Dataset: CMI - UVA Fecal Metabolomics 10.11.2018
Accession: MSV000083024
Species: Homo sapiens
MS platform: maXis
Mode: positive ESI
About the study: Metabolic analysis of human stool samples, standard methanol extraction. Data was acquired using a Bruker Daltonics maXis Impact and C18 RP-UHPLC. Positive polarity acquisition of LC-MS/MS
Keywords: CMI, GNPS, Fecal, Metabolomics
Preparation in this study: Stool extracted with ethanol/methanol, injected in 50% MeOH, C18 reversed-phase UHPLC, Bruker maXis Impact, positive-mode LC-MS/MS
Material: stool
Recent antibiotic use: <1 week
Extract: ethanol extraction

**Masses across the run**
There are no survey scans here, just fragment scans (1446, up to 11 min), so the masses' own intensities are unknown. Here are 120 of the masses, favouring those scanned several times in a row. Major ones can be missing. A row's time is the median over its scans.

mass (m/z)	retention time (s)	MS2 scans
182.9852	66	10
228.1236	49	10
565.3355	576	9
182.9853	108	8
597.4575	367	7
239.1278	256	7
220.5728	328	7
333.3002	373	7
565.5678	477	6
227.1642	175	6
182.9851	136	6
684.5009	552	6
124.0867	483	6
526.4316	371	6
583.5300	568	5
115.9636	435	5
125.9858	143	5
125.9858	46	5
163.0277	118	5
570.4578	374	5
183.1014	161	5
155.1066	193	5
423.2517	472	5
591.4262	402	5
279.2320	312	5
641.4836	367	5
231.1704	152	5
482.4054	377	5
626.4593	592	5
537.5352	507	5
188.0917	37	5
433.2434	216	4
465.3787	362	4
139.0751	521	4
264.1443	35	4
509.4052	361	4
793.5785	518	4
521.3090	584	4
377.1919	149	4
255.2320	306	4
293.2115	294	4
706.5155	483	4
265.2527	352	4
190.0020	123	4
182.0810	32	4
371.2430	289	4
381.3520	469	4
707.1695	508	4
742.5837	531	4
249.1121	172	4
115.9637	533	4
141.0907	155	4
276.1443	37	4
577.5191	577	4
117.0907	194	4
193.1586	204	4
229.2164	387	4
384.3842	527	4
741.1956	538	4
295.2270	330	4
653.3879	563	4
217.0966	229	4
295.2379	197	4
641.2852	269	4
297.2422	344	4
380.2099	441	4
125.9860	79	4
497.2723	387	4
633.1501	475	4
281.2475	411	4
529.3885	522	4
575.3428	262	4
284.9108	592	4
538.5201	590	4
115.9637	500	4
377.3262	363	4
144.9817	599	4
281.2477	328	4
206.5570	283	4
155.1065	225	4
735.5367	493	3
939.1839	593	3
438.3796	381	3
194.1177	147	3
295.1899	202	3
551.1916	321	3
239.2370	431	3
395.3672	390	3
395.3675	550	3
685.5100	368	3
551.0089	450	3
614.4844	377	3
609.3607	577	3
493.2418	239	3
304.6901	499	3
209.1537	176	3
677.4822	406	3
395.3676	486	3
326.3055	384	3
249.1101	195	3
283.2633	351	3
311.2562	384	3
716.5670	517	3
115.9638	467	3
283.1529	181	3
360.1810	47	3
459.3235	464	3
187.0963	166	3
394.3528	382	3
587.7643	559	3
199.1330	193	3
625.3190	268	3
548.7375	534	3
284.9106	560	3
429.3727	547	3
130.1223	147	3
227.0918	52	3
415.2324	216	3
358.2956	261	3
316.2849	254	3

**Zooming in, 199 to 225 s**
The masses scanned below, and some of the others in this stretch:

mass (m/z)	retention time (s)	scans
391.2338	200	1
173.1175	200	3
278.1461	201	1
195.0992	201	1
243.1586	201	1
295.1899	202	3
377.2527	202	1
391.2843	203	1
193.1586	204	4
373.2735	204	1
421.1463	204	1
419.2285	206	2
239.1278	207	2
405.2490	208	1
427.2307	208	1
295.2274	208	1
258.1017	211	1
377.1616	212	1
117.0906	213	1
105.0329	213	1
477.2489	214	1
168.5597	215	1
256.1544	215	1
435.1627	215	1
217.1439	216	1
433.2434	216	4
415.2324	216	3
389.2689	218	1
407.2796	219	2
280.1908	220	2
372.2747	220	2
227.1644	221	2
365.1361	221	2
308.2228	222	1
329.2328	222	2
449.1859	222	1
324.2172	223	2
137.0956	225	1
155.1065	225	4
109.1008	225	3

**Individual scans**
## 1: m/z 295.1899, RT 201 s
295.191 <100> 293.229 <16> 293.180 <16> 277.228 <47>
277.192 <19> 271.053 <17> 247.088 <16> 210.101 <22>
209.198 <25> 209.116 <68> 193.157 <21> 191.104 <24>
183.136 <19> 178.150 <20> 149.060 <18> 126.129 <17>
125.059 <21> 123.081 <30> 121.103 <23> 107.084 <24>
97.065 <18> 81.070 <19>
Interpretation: Best ion formula, uncertain: C17H27O4+. Much of the strong signal is not assigned to this ion.

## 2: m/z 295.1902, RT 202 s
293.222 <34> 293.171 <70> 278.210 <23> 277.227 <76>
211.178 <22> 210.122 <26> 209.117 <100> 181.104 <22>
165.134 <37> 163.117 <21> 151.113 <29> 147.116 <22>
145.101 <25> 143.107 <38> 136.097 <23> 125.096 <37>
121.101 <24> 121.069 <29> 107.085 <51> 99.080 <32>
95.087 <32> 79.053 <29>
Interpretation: Fragments with one fitting formula: 147.116 C11H15+, 145.101 C11H13+, 125.096 C8H13O+, 121.101 C9H13+, 107.085 C8H11+, 99.080 C6H11O+. Formula: undetermined. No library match.

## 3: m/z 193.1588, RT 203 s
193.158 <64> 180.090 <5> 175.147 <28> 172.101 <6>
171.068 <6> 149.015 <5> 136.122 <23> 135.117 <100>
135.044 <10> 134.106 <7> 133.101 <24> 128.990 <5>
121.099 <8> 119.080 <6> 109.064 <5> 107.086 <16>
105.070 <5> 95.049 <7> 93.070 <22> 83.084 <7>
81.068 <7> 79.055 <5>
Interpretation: Ion C13H21O+, likely [M+H]+ of C13H20O; structure open. Confidence 0.73.
Structure candidates for C13H20O [M+H]+, most likely first:
beta-ionone, CC(=O)C=CC1=C(C)CCCC1(C)C: 25%
Ionone, CC(=O)C=CC1C(C)=CCCC1(C)C: 15%
pseudoionone, CC(=O)C=CC=C(C)CCC=C(C)C: 9%
CC(=O)CCC1=C(C)C=CCC1(C)C: 5%
none of these: 46%
Peak formulas, by exact mass:
m/z 193.158 precursor
m/z 175.147 C13H19+ (loss of H2O)
m/z 135.117 C10H15+ (loss of C3H6O)
m/z 133.101 C10H13+ (loss of C3H8O)
m/z 109.064 C7H9O+ (loss of C6H12)
m/z 107.086 C8H11+ (loss of C5H10O)
m/z 105.070 C8H9+ (loss of C5H12O)
m/z 95.049 C6H7O+ (loss of C7H14)
m/z 93.070 C7H9+ (loss of C6H12O)
m/z 79.055 C6H7+ (loss of C7H14O)

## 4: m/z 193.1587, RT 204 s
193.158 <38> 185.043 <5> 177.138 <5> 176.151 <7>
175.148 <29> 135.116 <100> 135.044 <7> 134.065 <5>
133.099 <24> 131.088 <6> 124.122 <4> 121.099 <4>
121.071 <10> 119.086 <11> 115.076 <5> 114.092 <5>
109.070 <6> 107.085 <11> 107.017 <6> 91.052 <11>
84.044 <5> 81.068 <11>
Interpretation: Ion C13H21O+, likely [M+H]+ of C13H20O; structure open. This scan alone may not settle the call. Confidence 0.70.
Structure candidates for C13H20O [M+H]+, most likely first:
1-(3-methyl-6-prop-1-en-2-ylcyclohex-2-en-1-yl)propan-2-one, C=C(C)C1CCC(C)=CC1CC(C)=O: 7%
CC(=O)CCC1=C(C)C=CCC1(C)C: 7%
none of these: 86%
Peak formulas, by exact mass:
m/z 193.158 precursor
m/z 175.148 C13H19+ (loss of H2O)
m/z 135.116 C10H15+ (loss of C3H6O)
m/z 107.085 C8H11+ (loss of C5H10O)

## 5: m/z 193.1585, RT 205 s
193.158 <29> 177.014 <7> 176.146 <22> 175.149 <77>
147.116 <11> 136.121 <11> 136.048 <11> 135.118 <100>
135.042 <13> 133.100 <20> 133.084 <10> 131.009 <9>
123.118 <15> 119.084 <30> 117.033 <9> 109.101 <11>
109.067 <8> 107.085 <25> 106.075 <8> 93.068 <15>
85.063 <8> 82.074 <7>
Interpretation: The ion is C13H21O+. This scan alone may not settle the call.

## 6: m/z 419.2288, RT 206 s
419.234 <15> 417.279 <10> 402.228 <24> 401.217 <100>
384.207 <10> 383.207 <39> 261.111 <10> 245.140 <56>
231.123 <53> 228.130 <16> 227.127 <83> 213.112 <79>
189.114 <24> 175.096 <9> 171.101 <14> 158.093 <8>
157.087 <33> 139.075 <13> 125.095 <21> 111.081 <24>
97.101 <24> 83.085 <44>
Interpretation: Best ion formula, uncertain: C20H35O9+.
Peak formulas, by exact mass:
m/z 401.217 C20H33O8+ (loss of H2O)
m/z 231.123 C11H19O5+ (loss of C9H16O4)
m/z 227.127 C12H19O4+ (loss of C8H16O5)
m/z 213.112 C11H17O4+
m/z 175.096 C8H15O4+
m/z 171.101 C9H15O3+
m/z 139.075 C8H11O2+
m/z 125.095 C8H13O+
m/z 97.101 C7H13+
m/z 83.085 C6H11+

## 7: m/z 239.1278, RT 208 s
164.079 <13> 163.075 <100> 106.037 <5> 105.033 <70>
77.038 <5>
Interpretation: Ion C13H19O4+, likely [M+H]+ of C13H18O4; structure open. Confidence 1.00. Class: Benzene and substituted derivatives.
Peak formulas, by exact mass:
m/z 163.075 C10H11O2+ (loss of C3H8O2)
m/z 105.033 C7H5O+ (loss of C6H14O3)
m/z 77.038 C6H5+ (loss of C7H14O4)

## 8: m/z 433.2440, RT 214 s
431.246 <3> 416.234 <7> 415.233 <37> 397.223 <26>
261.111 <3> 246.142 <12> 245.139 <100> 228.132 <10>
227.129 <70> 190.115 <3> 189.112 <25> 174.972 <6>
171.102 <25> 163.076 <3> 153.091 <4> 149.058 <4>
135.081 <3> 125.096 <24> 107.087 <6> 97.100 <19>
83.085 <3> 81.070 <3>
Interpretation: The ion is C21H37O9+.

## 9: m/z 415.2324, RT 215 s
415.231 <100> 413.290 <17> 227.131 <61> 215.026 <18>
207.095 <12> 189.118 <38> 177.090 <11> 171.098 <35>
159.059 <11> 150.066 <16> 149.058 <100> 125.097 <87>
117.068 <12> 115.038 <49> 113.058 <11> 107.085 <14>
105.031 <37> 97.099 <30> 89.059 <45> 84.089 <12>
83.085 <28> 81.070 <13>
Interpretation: The ion is C21H35O8+. This scan alone may not settle the call.

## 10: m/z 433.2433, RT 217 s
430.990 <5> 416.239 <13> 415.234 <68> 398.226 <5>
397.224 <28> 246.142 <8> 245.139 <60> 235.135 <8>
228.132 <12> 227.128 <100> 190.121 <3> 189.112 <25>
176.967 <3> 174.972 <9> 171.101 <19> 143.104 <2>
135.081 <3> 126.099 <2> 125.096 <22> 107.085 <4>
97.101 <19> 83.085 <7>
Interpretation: Best ion formula, uncertain: C21H37O9+.
Peak formulas, by exact mass:
m/z 245.139 C12H21O5+ (loss of C9H16O4)
m/z 227.128 C12H19O4+
m/z 189.112 C9H17O4+
m/z 171.101 C9H15O3+
m/z 125.096 C8H13O+
m/z 97.101 C7H13+
m/z 83.085 C6H11+

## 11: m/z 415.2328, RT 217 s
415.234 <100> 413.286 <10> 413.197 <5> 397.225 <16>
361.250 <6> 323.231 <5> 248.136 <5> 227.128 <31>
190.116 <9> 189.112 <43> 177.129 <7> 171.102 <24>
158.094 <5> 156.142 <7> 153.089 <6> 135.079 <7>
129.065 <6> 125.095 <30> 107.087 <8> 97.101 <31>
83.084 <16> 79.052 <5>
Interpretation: Best ion formula, uncertain: C21H35O8+.

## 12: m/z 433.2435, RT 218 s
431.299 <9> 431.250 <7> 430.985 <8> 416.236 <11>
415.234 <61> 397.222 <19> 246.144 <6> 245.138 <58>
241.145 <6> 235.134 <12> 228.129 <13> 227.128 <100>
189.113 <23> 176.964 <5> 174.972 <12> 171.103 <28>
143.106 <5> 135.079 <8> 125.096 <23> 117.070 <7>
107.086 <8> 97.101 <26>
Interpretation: Best ion formula, uncertain: C21H37O9+.
Peak formulas, by exact mass:
m/z 397.222 C21H33O7+ (loss of 2 H2O)
m/z 245.138 C12H21O5+ (loss of C9H16O4)
m/z 227.128 C12H19O4+
m/z 143.106 C8H15O2+
m/z 135.079 C9H11O+
m/z 125.096 C8H13O+
m/z 117.070 C9H9+
m/z 107.086 C8H11+
m/z 97.101 C7H13+

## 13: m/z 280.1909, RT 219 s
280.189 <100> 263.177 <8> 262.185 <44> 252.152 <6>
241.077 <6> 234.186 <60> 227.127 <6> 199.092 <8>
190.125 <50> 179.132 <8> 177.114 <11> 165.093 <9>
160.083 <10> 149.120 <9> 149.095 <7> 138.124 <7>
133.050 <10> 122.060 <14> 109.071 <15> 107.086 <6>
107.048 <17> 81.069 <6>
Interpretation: Ion C16H26NO3+, likely [M+H]+ of C16H25NO3; structure open.

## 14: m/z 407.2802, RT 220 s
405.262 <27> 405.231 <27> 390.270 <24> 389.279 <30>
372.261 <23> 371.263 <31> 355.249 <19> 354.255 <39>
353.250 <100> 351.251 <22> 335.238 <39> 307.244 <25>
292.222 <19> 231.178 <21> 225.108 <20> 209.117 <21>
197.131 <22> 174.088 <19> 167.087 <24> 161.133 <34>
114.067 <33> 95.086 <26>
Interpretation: The ion is C24H39O5+. This scan alone may not settle the call.

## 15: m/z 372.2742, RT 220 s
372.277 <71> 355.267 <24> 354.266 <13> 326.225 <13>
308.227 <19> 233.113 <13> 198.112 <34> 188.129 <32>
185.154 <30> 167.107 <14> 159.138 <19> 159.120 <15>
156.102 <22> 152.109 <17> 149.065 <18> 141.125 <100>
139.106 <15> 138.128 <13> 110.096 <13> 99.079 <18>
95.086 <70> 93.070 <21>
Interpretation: Fragments with one fitting formula: 167.107 C10H15O2+, 159.138 C9H19O2+, 110.096 C7H12N+. Formula: undetermined. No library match.

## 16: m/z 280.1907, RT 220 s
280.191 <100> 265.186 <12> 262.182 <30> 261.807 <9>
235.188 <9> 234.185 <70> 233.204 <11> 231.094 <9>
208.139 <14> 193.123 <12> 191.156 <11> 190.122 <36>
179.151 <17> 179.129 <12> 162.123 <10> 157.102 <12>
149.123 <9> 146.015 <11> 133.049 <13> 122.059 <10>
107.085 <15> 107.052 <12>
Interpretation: The ion is C16H26NO3+.

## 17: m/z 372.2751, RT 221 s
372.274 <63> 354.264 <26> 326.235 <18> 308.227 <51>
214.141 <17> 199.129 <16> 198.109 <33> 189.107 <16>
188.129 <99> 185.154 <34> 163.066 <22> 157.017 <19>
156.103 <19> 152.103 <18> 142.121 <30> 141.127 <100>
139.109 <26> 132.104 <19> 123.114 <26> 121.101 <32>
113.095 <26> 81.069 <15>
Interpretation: Best ion formula, uncertain: C20H38NO5+. This scan alone may not settle the call.

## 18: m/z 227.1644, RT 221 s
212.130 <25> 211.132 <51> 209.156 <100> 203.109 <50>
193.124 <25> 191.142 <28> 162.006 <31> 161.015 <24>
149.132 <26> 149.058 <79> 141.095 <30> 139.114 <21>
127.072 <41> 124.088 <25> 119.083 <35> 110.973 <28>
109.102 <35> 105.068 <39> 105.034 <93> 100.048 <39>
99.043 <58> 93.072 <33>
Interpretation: Best ion formula, uncertain: C13H23O3+. Much of the strong signal is not assigned to this ion.

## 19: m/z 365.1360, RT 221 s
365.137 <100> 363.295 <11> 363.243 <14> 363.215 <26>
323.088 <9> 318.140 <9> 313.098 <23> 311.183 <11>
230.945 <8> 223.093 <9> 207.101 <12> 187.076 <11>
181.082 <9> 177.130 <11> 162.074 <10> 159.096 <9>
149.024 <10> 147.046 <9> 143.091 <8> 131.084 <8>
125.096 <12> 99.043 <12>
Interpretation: Best ion formula, uncertain: C20H22NaO5+. This scan alone may not settle the call.

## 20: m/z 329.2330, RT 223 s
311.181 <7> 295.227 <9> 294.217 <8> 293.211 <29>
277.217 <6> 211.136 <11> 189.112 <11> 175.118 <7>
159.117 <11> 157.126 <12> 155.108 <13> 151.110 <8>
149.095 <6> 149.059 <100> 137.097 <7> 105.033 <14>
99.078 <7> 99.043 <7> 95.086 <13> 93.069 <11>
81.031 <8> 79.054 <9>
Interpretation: Best ion formula, uncertain: C18H33O5+. This scan alone may not settle the call. Confidence 0.88.
Peak formulas, by exact mass:
m/z 293.211 C18H29O3+ (loss of 2 H2O)
m/z 189.112 C9H17O4+ (loss of C9H16O)
m/z 159.117 C12H15+
m/z 149.059 C9H9O2+
m/z 105.033 C7H5O+
m/z 95.086 C7H11+
m/z 93.069 C7H9+
m/z 79.054 C6H7+

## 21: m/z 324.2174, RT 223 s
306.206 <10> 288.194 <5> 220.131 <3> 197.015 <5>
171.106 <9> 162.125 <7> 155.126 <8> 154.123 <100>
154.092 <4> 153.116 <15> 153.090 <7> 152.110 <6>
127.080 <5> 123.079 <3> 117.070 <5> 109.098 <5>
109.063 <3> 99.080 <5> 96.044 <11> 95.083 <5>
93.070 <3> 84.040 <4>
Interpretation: The ion is C18H30NO4+. Confidence 1.00.
Peak formulas, by exact mass:
m/z 306.206 C18H28NO3+ (loss of H2O)
m/z 288.194 C18H26NO2+ (loss of 2 H2O)
m/z 154.123 C9H16NO+ (loss of C9H14O3)
m/z 153.090 C9H13O2+ (loss of C9H17NO2)
m/z 117.070 C9H9+
m/z 99.080 C6H11O+
m/z 96.044 C5H6NO+

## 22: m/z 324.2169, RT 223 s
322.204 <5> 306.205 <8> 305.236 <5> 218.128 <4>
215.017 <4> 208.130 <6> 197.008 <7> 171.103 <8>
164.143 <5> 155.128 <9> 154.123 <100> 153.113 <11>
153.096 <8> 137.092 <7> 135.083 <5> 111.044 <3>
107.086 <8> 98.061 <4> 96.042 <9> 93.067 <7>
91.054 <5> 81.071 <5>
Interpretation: Ion C18H30NO4+, likely [M+H]+ of C18H29NO4; structure open. Confidence 0.81.
Peak formulas, by exact mass:
m/z 164.143 C11H18N+ (loss of C7H12O4)
m/z 154.123 C9H16NO+ (loss of C9H14O3)
m/z 107.086 C8H11+
m/z 91.054 C7H7+

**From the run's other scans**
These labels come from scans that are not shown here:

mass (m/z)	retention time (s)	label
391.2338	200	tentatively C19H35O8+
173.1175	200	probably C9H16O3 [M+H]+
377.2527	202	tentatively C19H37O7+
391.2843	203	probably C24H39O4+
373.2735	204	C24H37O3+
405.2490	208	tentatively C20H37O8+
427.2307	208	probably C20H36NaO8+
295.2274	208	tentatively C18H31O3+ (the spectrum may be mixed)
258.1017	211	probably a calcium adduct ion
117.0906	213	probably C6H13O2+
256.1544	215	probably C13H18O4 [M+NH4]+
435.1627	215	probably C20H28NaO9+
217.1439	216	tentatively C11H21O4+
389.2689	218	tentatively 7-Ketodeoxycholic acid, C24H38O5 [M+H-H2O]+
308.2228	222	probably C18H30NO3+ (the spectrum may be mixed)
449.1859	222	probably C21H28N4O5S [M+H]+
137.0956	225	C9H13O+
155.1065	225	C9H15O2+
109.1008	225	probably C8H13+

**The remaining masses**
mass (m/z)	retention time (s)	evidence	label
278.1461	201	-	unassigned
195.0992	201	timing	probably [M+Na]+ of the molecule that gives 173.1175 (C9H16O3)
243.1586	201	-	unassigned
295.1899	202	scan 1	tentatively C17H27O4+ (the spectrum may be mixed)
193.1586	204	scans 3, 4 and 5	probably C13H20O [M+H]+
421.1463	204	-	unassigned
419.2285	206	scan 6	tentatively C20H35O9+
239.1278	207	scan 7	probably C13H18O4 [M+H]+
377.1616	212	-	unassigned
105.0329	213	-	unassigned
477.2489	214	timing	probably [2M+H]+ of the molecule that gives 256.1544 (C13H18O4)
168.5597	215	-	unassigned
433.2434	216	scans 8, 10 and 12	probably C21H37O9+
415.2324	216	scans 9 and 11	probably C21H35O8+
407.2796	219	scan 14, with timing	probably [M+H]+ of the molecule that gives 389.2689 (tentatively 7-Ketodeoxycholic acid)
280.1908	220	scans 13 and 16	probably C16H25NO3 [M+H]+
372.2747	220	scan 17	tentatively C20H38NO5+
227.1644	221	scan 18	tentatively C13H23O3+ (the spectrum may be mixed)
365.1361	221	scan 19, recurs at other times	tentatively C20H22NaO5+ (perhaps background, or a peak's tail)
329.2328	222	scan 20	tentatively C18H33O5+
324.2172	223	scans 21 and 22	probably C18H29NO4 [M+H]+

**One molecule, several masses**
- At 200 s, 2 masses probably come from one molecule, C9H16O3: 173.1175 [M+H]+ and 195.0992 [M+Na]+.
- At 215 s, 2 masses probably come from one molecule, C13H18O4: 256.1544 [M+NH4]+ and 477.2489 [2M+H]+.
- At 218 s, 2 masses probably come from one molecule, tentatively 7-Ketodeoxycholic acid (C24H38O5): 389.2689 [M+H-H2O]+ and 407.2796 [M+H]+.